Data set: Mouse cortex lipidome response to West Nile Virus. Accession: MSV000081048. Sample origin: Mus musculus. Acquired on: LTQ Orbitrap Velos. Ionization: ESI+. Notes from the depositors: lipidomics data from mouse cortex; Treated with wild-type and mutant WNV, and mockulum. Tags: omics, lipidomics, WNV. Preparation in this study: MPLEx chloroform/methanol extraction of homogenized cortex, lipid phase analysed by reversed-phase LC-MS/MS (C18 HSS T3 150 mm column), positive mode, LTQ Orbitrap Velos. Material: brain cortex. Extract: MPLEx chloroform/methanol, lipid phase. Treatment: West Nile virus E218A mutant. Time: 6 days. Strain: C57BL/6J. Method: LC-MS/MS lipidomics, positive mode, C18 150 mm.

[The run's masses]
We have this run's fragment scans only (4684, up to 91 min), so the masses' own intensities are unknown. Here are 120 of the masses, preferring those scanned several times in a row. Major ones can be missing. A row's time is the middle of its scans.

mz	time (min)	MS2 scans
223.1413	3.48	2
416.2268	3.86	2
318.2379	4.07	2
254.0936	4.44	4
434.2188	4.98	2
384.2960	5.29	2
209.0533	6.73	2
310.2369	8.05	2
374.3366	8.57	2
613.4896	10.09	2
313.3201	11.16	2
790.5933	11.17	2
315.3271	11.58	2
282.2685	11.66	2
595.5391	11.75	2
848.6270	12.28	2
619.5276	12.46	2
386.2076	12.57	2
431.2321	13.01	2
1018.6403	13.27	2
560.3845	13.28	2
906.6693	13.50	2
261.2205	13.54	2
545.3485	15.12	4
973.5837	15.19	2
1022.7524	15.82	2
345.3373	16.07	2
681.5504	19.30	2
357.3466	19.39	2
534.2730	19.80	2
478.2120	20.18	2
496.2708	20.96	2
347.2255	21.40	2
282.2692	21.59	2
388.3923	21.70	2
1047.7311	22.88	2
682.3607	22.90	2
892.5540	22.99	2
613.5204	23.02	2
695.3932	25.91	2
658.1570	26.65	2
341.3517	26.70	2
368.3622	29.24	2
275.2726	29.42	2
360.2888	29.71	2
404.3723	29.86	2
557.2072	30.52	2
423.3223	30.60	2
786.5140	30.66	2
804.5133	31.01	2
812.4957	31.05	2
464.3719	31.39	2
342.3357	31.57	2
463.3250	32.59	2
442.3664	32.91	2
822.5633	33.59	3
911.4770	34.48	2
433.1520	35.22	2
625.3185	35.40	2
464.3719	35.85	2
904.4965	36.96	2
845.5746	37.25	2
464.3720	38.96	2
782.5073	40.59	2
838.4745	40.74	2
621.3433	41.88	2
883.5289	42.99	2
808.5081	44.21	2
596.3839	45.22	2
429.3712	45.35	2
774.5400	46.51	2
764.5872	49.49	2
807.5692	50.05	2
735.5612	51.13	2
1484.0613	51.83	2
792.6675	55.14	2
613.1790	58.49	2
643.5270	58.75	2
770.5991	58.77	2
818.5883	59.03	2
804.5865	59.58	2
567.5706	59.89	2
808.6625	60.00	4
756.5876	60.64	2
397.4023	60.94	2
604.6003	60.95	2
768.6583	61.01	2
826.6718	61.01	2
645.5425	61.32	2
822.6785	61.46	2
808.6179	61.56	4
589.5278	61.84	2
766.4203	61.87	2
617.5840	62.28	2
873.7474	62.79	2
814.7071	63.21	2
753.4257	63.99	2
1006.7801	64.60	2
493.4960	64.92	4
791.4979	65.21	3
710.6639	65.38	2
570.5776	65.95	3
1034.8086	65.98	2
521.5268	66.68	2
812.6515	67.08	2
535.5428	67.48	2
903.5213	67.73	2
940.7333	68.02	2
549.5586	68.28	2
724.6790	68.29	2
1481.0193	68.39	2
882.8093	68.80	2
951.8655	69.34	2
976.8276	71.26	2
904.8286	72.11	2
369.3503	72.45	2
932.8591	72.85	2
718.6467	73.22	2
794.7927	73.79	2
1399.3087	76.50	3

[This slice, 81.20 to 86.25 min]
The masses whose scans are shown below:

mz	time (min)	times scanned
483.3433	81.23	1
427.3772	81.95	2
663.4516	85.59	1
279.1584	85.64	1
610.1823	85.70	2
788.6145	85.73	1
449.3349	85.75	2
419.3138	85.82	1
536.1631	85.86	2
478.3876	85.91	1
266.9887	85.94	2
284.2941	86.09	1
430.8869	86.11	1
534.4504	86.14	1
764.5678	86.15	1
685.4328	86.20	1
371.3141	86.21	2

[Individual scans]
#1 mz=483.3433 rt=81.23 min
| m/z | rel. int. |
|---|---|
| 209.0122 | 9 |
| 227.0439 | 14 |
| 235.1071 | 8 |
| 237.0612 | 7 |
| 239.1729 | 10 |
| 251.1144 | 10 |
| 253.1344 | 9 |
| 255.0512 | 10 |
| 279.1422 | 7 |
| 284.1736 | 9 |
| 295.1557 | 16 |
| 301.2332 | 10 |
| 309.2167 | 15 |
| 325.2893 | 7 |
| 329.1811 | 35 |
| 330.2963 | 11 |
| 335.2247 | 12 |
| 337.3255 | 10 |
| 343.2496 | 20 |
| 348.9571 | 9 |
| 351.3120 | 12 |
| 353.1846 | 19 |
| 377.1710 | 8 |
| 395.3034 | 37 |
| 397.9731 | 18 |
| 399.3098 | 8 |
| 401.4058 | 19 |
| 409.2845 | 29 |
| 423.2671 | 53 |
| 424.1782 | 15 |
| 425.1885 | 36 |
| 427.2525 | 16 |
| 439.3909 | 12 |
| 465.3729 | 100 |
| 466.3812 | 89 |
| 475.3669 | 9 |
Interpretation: Tentative composition C29H48NaO4+. Another ion of the same compound would help confirm this.

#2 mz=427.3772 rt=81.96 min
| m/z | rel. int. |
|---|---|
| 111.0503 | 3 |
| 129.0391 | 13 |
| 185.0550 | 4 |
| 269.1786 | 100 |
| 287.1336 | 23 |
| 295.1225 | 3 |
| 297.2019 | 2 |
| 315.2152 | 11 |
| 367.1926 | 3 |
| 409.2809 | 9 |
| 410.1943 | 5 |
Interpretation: Composition C26H51O4+; not identified further. This scan alone may not settle the call. Some main peaks are unassigned, so the spectrum may be mixed.

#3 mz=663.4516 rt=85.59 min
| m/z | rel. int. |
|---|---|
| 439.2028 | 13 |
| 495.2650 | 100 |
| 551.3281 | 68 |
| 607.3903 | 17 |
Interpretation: Likely Tris(2,4-di-tert-butylphenyl)phosphate, CC(C)(C)c1ccc(OP(=O)(Oc2ccc(C(C)(C)C)cc2C(C)(C)C)Oc2ccc(C(C)(C)C)cc2C(C)(C)C)c(C(C)(C)C)c1 (C42H63O4P, [M+H]+). Likely class: Organic phosphoric acids and derivatives.
Fragment ions: 607.3903 = C38H56O4P+ (loss of C4H8); 551.3281 = C34H48O4P+ (loss of C8H16); 495.2650 = C30H40O4P+ (loss of C12H24); 439.2028 = C26H32O4P+
Ranked candidates for C42H63O4P [M+H]+: Tris(2,4-di-tert-butylphenyl)phosphate, CC(C)(C)c1ccc(OP(=O)(Oc2ccc(C(C)(C)C)cc2C(C)(C)C)Oc2ccc(C(C)(C)C)cc2C(C)(C)C)c(C(C)(C)C)c1 (80%); tris(3,5-ditert-butylphenyl) phosphate, CC(C)(C)c1cc(OP(=O)(Oc2cc(C(C)(C)C)cc(C(C)(C)C)c2)Oc2cc(C(C)(C)C)cc(C(C)(C)C)c2)cc(C(C)(C)C)c1 (4%); none of these (16%)

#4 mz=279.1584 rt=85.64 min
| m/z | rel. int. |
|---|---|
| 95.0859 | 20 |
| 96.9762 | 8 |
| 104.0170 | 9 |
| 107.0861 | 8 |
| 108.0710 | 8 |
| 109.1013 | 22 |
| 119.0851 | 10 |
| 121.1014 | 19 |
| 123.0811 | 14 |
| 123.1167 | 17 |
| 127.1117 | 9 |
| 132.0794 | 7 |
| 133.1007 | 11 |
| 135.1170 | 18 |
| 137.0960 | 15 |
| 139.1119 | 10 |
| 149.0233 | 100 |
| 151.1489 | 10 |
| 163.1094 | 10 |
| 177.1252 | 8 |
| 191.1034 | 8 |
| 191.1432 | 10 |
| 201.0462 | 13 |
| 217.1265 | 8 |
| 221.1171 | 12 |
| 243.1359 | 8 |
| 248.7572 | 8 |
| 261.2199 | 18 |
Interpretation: C16H23O4+; most likely C16H22O4 as [M+H]+. No structure assigned.
Fragment ions: 221.1171 = C13H17O3+ (loss of C3H6O); 191.1432 = C13H19O+ (loss of C3H4O3); 151.1489 = C11H19+ (loss of C5H4O4); 149.0233 = C8H5O3+ (loss of C8H18O); 139.1119 = C9H15O+ (loss of C7H8O3); 137.0960 = C9H13O+ (loss of C7H10O3); 135.1170 = C10H15+ (loss of C6H8O4); 133.1007 = C10H13+ (loss of C6H10O4); 127.1117 = C8H15O+ (loss of C8H8O3); 123.1167 = C9H15+ (loss of C7H8O4); 123.0811 = C8H11O+ (loss of C8H12O3); 121.1014 = C9H13+ (loss of C7H10O4); 119.0851 = C9H11+ (loss of C7H12O4); 109.1013 = C8H13+ (loss of C8H10O4); 107.0861 = C8H11+ (loss of C8H12O4); 95.0859 = C7H11+ (loss of C9H12O4)
Ranked candidates for C16H22O4 [M+H]+: Dibutyl phthalate, CCCCOC(=O)c1ccccc1C(=O)OCCCC (15%); Diisobutyl phthalate, CC(C)COC(=O)c1ccccc1C(=O)OCC(C)C (3%); none of these (82%)

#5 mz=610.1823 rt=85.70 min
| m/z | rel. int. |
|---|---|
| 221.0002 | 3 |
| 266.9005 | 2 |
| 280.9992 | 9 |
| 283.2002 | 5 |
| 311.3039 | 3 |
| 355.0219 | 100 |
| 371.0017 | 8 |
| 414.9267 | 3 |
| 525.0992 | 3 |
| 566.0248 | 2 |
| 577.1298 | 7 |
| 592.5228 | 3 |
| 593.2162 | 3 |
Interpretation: Likely siloxane background ion. This scan alone may not settle the call.

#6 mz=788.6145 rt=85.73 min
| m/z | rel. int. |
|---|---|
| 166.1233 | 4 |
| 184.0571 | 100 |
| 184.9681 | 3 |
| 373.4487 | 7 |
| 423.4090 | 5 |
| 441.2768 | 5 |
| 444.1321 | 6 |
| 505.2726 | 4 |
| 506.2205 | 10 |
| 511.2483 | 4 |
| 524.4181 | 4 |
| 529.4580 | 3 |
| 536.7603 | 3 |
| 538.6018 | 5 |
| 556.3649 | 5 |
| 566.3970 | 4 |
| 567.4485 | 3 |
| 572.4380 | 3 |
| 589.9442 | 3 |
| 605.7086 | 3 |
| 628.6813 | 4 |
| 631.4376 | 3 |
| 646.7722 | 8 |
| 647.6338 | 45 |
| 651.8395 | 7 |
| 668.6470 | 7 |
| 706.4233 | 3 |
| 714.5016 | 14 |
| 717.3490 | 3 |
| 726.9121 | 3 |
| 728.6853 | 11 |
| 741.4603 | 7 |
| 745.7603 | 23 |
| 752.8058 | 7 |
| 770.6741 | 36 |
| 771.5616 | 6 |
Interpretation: Tentative composition C44H87NO8P+.

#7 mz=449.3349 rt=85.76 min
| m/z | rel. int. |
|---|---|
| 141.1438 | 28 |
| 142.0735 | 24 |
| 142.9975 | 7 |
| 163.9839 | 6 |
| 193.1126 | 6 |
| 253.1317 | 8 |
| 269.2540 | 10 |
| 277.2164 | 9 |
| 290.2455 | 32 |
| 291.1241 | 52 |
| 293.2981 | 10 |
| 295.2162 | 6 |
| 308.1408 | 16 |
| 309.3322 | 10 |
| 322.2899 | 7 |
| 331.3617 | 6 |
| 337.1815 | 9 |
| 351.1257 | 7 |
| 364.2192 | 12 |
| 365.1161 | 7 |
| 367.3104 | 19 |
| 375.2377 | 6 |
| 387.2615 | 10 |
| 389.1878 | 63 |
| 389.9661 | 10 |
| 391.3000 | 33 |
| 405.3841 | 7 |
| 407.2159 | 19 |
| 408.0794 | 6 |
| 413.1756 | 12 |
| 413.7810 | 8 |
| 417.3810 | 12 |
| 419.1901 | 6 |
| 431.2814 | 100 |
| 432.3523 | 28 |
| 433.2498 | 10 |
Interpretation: Tentative composition C26H45N2O4+. This scan alone may not settle the call.

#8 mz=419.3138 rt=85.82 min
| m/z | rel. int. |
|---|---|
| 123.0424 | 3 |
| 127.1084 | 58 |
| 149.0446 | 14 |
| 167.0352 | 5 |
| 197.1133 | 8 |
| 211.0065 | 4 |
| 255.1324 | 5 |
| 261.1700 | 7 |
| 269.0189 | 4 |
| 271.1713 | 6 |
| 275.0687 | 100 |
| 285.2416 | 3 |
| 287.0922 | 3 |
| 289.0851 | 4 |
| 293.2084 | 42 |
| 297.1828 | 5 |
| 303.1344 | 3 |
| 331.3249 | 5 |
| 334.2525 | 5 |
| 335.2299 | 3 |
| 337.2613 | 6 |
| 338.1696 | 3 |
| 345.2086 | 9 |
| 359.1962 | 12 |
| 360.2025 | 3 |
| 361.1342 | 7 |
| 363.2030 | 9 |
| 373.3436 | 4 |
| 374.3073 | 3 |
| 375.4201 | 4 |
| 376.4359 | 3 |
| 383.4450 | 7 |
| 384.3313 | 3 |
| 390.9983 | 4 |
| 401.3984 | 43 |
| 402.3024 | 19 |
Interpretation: Tentative composition C26H43O4+. Some main peaks are unassigned, so the spectrum may be mixed.

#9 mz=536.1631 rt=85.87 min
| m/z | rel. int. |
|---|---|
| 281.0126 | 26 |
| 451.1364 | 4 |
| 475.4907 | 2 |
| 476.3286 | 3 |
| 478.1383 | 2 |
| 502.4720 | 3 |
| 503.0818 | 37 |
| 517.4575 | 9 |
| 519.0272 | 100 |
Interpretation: Likely siloxane background ion. This scan alone may not settle the call.

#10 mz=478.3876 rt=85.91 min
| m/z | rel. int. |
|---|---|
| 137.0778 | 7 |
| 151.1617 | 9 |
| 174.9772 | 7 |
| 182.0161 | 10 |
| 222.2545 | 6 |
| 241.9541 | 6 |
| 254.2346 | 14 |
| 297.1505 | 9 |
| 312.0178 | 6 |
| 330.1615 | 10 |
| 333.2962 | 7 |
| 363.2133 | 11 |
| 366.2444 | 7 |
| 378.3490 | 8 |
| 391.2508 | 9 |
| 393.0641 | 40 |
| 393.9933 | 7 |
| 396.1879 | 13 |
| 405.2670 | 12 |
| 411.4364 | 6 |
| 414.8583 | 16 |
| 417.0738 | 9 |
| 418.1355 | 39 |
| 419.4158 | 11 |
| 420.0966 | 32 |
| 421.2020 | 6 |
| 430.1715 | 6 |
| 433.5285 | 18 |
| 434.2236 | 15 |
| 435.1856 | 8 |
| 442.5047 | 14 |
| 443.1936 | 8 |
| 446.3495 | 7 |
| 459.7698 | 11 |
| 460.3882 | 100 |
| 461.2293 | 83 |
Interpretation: Tentative composition C29H52NO4+. This scan alone may not settle the call. Some main peaks are unassigned, so the spectrum may be mixed.

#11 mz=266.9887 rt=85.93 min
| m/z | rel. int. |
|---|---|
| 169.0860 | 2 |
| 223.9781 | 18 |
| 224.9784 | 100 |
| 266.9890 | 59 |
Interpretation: Likely inorganic or metal-containing ion.

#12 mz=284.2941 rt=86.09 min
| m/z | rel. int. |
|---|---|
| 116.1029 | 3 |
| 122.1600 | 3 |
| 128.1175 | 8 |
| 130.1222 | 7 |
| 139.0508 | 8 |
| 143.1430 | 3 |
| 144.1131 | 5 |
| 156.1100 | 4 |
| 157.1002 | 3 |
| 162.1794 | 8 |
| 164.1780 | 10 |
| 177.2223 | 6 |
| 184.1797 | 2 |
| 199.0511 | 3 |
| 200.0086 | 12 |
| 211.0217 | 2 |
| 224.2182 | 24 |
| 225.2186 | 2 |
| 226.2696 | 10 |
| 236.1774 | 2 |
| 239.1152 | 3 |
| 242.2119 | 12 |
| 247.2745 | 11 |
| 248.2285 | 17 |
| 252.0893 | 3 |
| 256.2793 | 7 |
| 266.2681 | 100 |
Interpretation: Tentative composition C18H38NO+. Some main peaks are unassigned, so the spectrum may be mixed.

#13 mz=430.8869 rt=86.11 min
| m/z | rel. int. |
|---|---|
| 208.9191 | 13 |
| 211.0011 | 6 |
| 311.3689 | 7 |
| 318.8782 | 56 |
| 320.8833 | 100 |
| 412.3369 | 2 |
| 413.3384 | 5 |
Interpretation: Likely inorganic or metal-containing ion. This scan alone may not settle the call.

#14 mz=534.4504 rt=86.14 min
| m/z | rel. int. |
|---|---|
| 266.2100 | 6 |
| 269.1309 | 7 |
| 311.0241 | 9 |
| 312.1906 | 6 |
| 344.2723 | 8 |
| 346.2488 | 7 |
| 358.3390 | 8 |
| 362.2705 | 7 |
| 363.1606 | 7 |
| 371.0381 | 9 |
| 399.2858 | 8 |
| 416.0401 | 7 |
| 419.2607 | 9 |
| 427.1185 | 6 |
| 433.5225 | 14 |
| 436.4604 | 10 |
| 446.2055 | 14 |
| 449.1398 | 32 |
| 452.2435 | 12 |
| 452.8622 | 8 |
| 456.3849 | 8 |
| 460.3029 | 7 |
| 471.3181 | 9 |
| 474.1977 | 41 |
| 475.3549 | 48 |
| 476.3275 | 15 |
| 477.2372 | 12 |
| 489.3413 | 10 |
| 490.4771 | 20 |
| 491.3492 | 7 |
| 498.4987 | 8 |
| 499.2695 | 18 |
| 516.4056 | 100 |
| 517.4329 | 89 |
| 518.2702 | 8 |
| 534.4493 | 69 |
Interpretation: Tentative composition C33H60NO4+. This scan alone may not settle the call. Some main peaks are unassigned, so the spectrum may be mixed.

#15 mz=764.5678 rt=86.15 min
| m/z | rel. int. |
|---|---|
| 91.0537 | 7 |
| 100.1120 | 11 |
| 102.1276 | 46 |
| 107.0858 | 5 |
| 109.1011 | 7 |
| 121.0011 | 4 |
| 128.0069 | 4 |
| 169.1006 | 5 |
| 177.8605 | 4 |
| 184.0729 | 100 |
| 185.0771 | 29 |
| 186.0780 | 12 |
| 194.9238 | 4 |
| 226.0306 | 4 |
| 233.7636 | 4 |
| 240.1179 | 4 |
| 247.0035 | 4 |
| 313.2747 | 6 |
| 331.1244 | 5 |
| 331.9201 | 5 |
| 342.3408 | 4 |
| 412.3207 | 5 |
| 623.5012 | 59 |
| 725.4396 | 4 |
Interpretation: By mass alone: 109.1011 C8H13+, 107.0858 C8H11+, 102.1276 C6H16N+, 100.1120 C6H14N+, 91.0537 C7H7+.

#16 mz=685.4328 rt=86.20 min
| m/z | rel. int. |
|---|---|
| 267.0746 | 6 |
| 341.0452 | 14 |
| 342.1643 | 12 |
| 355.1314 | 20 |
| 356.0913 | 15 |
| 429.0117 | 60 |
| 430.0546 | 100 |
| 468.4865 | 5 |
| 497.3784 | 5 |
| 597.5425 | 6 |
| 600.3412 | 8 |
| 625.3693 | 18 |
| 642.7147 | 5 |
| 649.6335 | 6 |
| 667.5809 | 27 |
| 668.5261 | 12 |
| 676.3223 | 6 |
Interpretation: Composition C42H63NaO4P+; not identified further. Another ion of the same compound would help confirm this.

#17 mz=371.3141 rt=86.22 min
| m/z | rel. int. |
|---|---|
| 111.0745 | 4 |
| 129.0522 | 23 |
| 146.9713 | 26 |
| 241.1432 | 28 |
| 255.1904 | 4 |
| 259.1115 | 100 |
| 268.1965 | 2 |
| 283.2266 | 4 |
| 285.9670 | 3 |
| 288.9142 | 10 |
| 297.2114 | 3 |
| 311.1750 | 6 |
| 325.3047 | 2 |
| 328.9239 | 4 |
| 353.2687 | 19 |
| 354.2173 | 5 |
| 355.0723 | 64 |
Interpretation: Composition C22H43O4+; not identified further. This scan alone may not settle the call. Some main peaks are unassigned, so the spectrum may be mixed.

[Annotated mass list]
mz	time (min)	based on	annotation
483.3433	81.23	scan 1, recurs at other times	tentatively C29H48NaO4+ (perhaps background, or a peak's tail)
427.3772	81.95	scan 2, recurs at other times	probably C26H51O4+ (the spectrum may be mixed) (perhaps background, or a peak's tail)
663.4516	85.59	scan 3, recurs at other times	likely Tris(2,4-di-tert-butylphenyl)phosphate, C42H63O4P [M+H]+, usually a lab contaminant (perhaps background, or a peak's tail)
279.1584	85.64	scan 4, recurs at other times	probably C16H22O4 [M+H]+ (perhaps background, or a peak's tail)
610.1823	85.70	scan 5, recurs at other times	probably a siloxane background ion (perhaps background, or a peak's tail)
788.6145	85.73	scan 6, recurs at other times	tentatively C44H87NO8P+ (perhaps background, or a peak's tail)
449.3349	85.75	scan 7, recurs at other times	tentatively C26H45N2O4+ (perhaps background, or a peak's tail)
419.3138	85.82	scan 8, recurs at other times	tentatively C26H43O4+ (the spectrum may be mixed) (perhaps background, or a peak's tail)
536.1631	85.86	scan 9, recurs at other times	probably a siloxane background ion (perhaps background, or a peak's tail)
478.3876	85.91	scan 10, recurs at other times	tentatively C29H52NO4+ (the spectrum may be mixed) (perhaps background, or a peak's tail)
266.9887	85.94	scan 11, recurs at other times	probably an inorganic or metal-containing ion (perhaps background, or a peak's tail)
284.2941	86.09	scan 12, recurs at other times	tentatively C18H38NO+ (the spectrum may be mixed) (perhaps background, or a peak's tail)
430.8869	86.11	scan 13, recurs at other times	probably an inorganic or metal-containing ion (perhaps background, or a peak's tail)
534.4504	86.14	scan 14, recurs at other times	tentatively C33H60NO4+ (the spectrum may be mixed) (perhaps background, or a peak's tail)
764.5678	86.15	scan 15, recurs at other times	unknown (perhaps background, or a peak's tail)
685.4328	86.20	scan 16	probably C42H63NaO4P+
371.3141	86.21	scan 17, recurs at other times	probably C22H43O4+ (the spectrum may be mixed) (perhaps background, or a peak's tail)